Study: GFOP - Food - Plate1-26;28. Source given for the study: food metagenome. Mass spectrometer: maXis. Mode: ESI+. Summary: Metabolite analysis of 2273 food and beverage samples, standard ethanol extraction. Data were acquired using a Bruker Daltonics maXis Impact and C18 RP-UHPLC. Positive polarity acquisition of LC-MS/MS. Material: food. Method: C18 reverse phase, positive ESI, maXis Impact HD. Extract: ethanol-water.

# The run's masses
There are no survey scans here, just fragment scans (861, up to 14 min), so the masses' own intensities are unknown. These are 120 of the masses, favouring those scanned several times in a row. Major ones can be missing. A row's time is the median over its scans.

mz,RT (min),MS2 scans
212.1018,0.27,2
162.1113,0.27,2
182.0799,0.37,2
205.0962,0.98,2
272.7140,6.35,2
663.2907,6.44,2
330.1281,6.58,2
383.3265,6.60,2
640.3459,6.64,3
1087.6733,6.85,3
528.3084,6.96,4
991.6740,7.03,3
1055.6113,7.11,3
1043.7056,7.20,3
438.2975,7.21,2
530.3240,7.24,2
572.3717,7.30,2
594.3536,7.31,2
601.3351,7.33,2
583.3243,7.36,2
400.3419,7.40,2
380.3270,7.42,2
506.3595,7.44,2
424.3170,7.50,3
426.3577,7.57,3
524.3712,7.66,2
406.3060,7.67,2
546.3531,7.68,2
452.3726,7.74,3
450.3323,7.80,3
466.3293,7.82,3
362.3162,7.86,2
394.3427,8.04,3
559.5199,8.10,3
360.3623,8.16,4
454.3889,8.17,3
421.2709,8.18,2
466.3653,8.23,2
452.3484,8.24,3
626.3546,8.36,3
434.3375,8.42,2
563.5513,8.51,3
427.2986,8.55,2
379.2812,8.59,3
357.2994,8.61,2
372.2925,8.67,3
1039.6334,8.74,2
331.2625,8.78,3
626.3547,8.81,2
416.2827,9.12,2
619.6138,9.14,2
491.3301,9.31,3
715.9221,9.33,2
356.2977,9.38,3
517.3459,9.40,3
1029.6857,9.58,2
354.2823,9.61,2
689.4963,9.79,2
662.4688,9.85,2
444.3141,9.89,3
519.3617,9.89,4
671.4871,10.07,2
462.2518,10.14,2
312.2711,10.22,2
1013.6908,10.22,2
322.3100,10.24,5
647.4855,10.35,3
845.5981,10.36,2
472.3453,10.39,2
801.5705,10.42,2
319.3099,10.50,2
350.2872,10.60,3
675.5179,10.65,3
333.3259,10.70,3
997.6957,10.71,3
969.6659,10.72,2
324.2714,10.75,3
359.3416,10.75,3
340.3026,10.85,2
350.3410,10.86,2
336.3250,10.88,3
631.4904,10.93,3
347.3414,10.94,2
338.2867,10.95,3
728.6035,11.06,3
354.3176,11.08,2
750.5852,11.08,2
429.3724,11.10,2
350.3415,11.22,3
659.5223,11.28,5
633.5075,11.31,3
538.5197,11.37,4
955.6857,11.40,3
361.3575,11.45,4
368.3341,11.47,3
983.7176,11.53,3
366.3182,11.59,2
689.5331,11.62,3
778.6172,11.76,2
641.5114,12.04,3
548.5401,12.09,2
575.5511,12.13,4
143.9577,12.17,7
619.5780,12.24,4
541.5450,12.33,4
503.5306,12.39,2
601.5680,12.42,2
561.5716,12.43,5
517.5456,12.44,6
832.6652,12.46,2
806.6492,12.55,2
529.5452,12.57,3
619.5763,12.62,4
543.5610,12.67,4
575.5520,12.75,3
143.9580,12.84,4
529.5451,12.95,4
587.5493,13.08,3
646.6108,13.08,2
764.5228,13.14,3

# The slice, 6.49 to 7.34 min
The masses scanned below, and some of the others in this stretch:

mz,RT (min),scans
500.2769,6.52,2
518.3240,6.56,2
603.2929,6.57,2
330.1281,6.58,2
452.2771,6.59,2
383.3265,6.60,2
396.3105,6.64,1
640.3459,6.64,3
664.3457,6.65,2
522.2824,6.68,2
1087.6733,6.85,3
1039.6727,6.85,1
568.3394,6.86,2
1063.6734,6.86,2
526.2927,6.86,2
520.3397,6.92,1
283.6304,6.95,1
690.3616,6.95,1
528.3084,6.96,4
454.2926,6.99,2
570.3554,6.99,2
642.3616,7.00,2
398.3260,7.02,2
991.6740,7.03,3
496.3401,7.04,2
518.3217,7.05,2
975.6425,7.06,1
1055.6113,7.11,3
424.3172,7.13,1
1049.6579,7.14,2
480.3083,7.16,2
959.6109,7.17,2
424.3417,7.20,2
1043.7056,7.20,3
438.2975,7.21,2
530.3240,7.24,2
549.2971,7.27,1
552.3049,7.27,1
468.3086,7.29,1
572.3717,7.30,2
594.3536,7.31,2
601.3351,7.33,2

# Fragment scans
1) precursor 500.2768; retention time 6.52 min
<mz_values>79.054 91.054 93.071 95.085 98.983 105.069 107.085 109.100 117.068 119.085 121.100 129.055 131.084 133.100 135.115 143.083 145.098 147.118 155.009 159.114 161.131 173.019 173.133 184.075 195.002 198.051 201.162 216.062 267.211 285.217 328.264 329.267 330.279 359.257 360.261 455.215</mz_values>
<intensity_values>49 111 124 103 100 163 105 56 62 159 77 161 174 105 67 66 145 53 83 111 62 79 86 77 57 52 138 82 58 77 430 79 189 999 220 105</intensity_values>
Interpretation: Composition C25H43NO7P+; not identified further. Likely class: Glycerophospholipids.
Peak formulas, by exact mass: 79.054 C6H7+ | 91.054 C7H7+ | 95.085 C7H11+ | 98.983 H4O4P+ | 105.069 C8H9+ | 107.085 C8H11+ | 109.100 C8H13+ | 119.085 C9H11+ | 121.100 C9H13+ | 129.055 C6H9O3+ | 133.100 C10H13+ | 135.115 C10H15+ | 155.009 C3H8O5P+ | 173.019 C3H10O6P+ | 198.051 C5H13NO5P+ | 201.162 C15H21+ | 216.062 C5H15NO6P+ | 330.279 C22H36NO+ | 359.257 C23H35O3+ | 455.215 C23H36O7P+ (C2H7N lost)

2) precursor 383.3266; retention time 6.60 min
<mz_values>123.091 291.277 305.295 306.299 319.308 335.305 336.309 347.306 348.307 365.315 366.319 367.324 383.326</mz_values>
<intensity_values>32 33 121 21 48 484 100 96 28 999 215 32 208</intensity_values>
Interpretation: Ion C22H43N2O3+, likely [M+H]+ of C22H42N2O3; structure open.
Peak formulas, by exact mass: 305.295 C20H37N2+ (C2H6O3 lost) | 319.308 C21H39N2+ (CH2O2 + H2O lost) | 335.305 C21H39N2O+ (CH4O2 lost) | 365.315 C22H41N2O2+ (H2O lost) | 383.326 C22H43N2O3+ precursor

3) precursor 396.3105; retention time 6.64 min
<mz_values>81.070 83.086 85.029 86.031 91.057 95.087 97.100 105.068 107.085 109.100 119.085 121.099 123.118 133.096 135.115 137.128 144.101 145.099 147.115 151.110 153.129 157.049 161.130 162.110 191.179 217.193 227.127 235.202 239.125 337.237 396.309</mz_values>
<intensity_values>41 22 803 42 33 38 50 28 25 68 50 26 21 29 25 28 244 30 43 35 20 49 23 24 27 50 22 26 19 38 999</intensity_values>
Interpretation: Level 3: CAR 16:2 | C23H41NO4 | [M+H]+.
Peak formulas, by exact mass: 81.070 C6H9+ | 85.029 C4H5O2+ | 97.100 C7H13+ | 109.100 C8H13+ | 119.085 C9H11+ | 144.101 C7H14NO2+ | 147.115 C11H15+ | 157.049 C7H9O4+ | 217.193 C16H25+ | 396.309 C23H42NO4+ precursor

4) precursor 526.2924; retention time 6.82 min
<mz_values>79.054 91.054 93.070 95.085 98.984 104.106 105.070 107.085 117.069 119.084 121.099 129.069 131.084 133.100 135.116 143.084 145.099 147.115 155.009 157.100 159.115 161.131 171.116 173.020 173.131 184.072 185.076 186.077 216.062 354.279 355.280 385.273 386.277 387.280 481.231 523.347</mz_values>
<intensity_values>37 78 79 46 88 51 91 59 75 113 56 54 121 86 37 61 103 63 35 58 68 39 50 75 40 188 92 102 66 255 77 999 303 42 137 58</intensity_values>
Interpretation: Composition C27H45NO7P+; not identified further. Likely class: Glycerophospholipids.
Peak formulas, by exact mass: 91.054 C7H7+ | 93.070 C7H9+ | 95.085 C7H11+ | 98.984 H4O4P+ | 104.106 C5H14NO+ | 105.070 C8H9+ | 107.085 C8H11+ | 117.069 C9H9+ | 119.084 C9H11+ | 129.069 C10H9+ | 131.084 C10H11+ | 133.100 C10H13+ | 143.084 C11H11+ | 145.099 C11H13+ | 147.115 C11H15+ | 157.100 C12H13+ | 159.115 C12H15+ | 171.116 C13H15+ | 173.020 C3H10O6P+ | 173.131 C13H17+ | 184.072 C5H15NO4P+ | 216.062 C5H15NO6P+ | 354.279 C24H36NO+ | 385.273 C25H37O3+ | 481.231 C25H38O7P+ (C2H7N lost)

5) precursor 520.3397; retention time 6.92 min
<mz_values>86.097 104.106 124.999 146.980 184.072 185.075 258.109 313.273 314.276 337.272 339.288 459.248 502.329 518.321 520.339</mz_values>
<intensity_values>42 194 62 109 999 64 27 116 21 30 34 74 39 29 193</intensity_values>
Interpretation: Composition C26H51NO7P+; not identified further. Likely class: Glycerophospholipids.
Peak formulas, by exact mass: 86.097 C5H12N+ | 104.106 C5H14NO+ | 124.999 C2H6O4P+ | 184.072 C5H15NO4P+ | 313.273 C19H37O3+ | 520.339 C26H51NO7P+ precursor

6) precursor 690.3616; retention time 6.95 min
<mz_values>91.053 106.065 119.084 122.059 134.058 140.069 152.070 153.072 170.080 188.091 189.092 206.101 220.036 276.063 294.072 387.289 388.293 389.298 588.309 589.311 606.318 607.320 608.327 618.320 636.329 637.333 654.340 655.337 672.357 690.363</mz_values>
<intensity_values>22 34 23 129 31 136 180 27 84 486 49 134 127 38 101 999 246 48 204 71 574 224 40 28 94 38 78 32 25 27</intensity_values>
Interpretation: Candidate ion formulas, none certain: C40H52NO9+ 0.17.

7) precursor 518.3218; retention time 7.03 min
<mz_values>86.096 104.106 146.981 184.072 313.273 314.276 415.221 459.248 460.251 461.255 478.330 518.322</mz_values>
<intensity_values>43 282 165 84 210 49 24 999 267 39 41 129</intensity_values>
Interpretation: [M+Na]+ of C24H50NO7P. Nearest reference: LPC 16:0; the fit is partial. The spectrum gives chain length, not branching or attachment site. Compound class: lysophosphatidylcholine.
Peak formulas, by exact mass: 86.096 C5H12N+ | 104.106 C5H14NO+ | 146.981 C2H5NaO4P+ | 313.273 C19H37O3+ | 415.221 C19H37NaO6P+ | 459.248 C21H41NaO7P+ (C3H9N lost)

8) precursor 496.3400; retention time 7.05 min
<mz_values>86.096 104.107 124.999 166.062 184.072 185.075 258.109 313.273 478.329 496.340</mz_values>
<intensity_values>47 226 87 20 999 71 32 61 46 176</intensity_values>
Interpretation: Appears at about the same time as scan 7, and the two masses fit one molecule, C24H50NO7P, as [M+Na]+ there and [M+H]+ here. [M+H]+ of LPC 16:0, C24H50NO7P (rule-based lipid annotation).
Peak formulas, by exact mass: 86.096 C5H12N+ | 104.107 C5H14NO+ | 124.999 C2H6O4P+ | 184.072 C5H15NO4P+ | 313.273 C19H37O3+ | 478.329 C24H49NO6P+ (H2O lost) | 496.340 C24H51NO7P+ precursor

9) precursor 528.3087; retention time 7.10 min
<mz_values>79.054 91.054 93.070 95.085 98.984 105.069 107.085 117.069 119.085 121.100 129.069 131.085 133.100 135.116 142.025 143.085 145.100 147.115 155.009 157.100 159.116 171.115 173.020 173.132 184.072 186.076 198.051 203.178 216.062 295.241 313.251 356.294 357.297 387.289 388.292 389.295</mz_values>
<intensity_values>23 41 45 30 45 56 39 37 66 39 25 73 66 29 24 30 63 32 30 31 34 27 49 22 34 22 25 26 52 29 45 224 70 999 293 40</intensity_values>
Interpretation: LPE 22:5, C27H46NO7P, [M+H]+; lysophosphatidylethanolamine by its class-specific fragments.
Peak formulas, by exact mass: 91.054 C7H7+ | 93.070 C7H9+ | 98.984 H4O4P+ | 105.069 C8H9+ | 119.085 C9H11+ | 131.085 C10H11+ | 133.100 C10H13+ | 145.100 C11H13+ | 173.020 C3H10O6P+ | 216.062 C5H15NO6P+ | 313.251 C22H33O+ | 356.294 C24H38NO+ | 387.289 C25H39O3+

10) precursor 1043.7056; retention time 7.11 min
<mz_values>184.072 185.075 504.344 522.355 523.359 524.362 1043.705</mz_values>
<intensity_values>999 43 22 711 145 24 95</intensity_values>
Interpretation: Composition C52H105N2O14P2+; not identified further. Likely class: Glycerophospholipids.
Peak formulas, by exact mass: 184.072 C5H15NO4P+ | 1043.705 C52H105N2O14P2+ precursor

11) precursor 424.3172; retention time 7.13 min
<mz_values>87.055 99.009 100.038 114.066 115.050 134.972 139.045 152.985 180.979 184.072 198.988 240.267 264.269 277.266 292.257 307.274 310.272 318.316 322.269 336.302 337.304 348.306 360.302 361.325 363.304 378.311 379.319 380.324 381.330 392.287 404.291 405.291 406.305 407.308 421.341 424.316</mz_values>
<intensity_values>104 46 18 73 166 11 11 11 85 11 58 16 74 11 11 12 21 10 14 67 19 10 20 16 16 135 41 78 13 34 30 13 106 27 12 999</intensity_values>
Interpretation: Candidate ion formulas, none certain: C23H42N3O4+ 0.88. Top candidate: [M+H]+ of C23H41N3O4. Assuming C23H42N3O4+: peaks explained: 406.305 C23H40N3O3+, 392.287 C22H38N3O3+, 380.324 C22H42N3O2+, 378.311 C22H40N3O2+, 322.269 C15H36N3O4+, 310.272 C19H36NO2+, 292.257 C14H34N3O3+, 240.267 C16H34N+, 115.050 C4H7N2O2+, 114.066 C4H8N3O+, 87.055 C3H7N2O+. Neutral losses: H2O to 406.305, CO2 to 380.324, CH2O2 to 378.311.

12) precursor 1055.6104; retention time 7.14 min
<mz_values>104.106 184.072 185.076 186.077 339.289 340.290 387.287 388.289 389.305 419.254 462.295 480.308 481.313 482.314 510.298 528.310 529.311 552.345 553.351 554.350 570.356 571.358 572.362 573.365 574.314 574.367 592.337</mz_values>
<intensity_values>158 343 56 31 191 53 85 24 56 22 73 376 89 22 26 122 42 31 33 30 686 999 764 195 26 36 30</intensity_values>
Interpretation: Composition C54H93N2O14P2+; not identified further. This ion alone may not settle the call. Some main peaks are unassigned, so the spectrum may be mixed.

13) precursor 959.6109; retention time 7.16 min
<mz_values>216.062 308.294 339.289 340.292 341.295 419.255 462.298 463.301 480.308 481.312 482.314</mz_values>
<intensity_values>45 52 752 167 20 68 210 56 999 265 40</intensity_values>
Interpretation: Tentative composition C46H93N2O14P2+. Likely class: Glycerophospholipids.
Peak formulas, by exact mass: 216.062 C5H15NO6P+ | 308.294 C20H38NO+

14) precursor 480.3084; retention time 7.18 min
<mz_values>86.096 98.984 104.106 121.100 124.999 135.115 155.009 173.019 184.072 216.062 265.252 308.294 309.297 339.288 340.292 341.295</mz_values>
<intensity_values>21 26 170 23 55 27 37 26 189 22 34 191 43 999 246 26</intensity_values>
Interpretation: Composition C23H47NO7P+; not identified further. Likely class: Glycerophospholipids.
Peak formulas, by exact mass: 104.106 C5H14NO+ | 124.999 C2H6O4P+ | 184.072 C5H15NO4P+ | 308.294 C20H38NO+ | 339.288 C21H39O3+

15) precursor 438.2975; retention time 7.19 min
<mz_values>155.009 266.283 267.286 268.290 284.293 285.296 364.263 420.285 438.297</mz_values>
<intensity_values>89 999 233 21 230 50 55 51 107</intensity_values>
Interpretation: Level 3: C21H44NO6P | [M+H]+ | LPE O-16:1 or isomer. (ether lysophosphatidylethanolamine).
Peak formulas, by exact mass: 155.009 C3H8O5P+ | 266.283 C18H36N+ | 284.293 C18H38NO+ | 420.285 C21H43NO5P+ (H2O lost) | 438.297 C21H45NO6P+ precursor

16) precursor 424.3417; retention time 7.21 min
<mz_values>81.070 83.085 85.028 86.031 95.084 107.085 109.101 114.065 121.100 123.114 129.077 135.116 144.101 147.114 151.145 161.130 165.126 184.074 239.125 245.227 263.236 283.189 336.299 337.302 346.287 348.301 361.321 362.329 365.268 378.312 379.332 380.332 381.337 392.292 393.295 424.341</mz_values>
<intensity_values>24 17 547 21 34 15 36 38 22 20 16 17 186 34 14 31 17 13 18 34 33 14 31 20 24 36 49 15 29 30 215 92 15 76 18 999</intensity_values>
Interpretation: acylcarnitine; CAR 18:2; C25H45NO4; [M+H]+.
Peak formulas, by exact mass: 81.070 C6H9+ | 85.028 C4H5O2+ | 95.084 C7H11+ | 109.101 C8H13+ | 144.101 C7H14NO2+ | 263.236 C18H31O+ | 365.268 C22H37O4+ (C3H9N lost) | 392.292 C24H40O4+• | 424.341 C25H46NO4+ precursor

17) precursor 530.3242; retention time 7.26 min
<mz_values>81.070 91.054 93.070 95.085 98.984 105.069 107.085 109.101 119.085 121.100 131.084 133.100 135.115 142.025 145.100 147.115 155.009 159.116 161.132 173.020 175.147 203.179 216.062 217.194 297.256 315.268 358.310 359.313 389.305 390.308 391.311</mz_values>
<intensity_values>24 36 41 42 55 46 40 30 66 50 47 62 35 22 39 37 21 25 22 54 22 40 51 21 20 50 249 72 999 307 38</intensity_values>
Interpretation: lysophosphatidylethanolamine; LPE 22:4; C27H48NO7P; [M+H]+. The chain is known only by its carbons and double bonds.
Peak formulas, by exact mass: 93.070 C7H9+ | 95.085 C7H11+ | 98.984 H4O4P+ | 105.069 C8H9+ | 107.085 C8H11+ | 119.085 C9H11+ | 121.100 C9H13+ | 131.084 C10H11+ | 133.100 C10H13+ | 173.020 C3H10O6P+ | 216.062 C5H15NO6P+ | 315.268 C22H35O+ | 358.310 C24H40NO+ | 389.305 C25H41O3+

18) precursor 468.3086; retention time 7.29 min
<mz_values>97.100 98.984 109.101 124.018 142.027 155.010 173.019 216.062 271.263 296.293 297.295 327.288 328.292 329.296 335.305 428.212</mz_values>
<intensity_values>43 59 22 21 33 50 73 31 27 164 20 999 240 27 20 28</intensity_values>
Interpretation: Lipid: LPE 17:0 (C22H46NO7P, [M+H]+). Branching and the place of the chain on the backbone are not determined.
Peak formulas, by exact mass: 97.100 C7H13+ | 98.984 H4O4P+ | 155.010 C3H8O5P+ | 173.019 C3H10O6P+ | 296.293 C19H38NO+ | 327.288 C20H39O3+

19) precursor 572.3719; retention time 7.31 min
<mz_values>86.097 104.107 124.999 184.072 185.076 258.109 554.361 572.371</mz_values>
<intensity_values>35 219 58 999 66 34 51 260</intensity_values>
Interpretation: Lipid: LPC 22:4 (C30H54NO7P, [M+H]+).
Peak formulas, by exact mass: 104.107 C5H14NO+ | 124.999 C2H6O4P+ | 184.072 C5H15NO4P+ | 572.371 C30H55NO7P+ precursor

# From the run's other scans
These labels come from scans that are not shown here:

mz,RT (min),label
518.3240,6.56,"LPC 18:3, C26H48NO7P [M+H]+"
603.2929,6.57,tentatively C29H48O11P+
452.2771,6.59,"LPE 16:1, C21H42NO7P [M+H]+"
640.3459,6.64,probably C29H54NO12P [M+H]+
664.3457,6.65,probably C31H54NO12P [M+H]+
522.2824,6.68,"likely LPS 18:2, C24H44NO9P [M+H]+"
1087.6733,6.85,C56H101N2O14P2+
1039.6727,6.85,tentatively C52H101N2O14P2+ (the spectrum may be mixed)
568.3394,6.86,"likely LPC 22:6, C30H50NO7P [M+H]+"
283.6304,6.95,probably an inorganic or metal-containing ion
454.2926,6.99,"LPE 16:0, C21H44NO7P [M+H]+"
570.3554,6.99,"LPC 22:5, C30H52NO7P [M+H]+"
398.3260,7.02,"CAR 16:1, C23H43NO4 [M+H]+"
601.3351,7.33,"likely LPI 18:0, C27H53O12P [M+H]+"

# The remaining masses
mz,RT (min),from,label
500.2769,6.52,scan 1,C25H43NO7P+
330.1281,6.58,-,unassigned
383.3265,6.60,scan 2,probably C22H42N2O3 [M+H]+
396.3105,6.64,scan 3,"CAR 16:2, C23H41NO4 [M+H]+"
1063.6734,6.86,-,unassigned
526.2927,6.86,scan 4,C27H45NO7P+
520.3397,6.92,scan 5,C26H51NO7P+
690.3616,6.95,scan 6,unassigned
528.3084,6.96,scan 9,"LPE 22:5, C27H46NO7P [M+H]+"
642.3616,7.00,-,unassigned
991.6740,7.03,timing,probably [2M+H]+ of the molecule that gives 496.3401 (LPC 16:0)
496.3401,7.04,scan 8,"LPC 16:0, C24H50NO7P [M+H]+"
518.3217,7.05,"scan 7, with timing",probably [M+Na]+ of the molecule that gives 496.3401 (LPC 16:0)
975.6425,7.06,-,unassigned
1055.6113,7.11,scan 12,probably C54H93N2O14P2+ (the spectrum may be mixed)
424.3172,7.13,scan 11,unassigned
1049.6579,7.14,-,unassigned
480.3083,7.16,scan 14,C23H47NO7P+
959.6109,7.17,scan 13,tentatively C46H93N2O14P2+
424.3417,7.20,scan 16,"CAR 18:2, C25H45NO4 [M+H]+"
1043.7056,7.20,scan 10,C52H105N2O14P2+
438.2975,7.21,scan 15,"tentatively LPE O-16:1 or an isomer, C21H44NO6P [M+H]+"
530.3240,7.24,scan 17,"LPE 22:4, C27H48NO7P [M+H]+"
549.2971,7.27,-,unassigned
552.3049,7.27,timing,probably [M+Na]+ of the molecule that gives 530.3240 (LPE 22:4)
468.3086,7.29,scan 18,"LPE 17:0, C22H46NO7P [M+H]+"
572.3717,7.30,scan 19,"LPC 22:4, C30H54NO7P [M+H]+"
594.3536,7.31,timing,probably [M+Na]+ of the molecule that gives 572.3717 (LPC 22:4)

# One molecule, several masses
- At 7.04 min, 3 masses probably come from one molecule, LPC 16:0 (C24H50NO7P): 496.3401 [M+H]+, 518.3217 [M+Na]+ and 991.6740 [2M+H]+.
- At 7.24 min, 2 masses probably come from one molecule, LPE 22:4 (C27H48NO7P): 530.3240 [M+H]+ and 552.3049 [M+Na]+.
- At 7.30 min, 2 masses probably come from one molecule, LPC 22:4 (C30H54NO7P): 572.3717 [M+H]+ and 594.3536 [M+Na]+.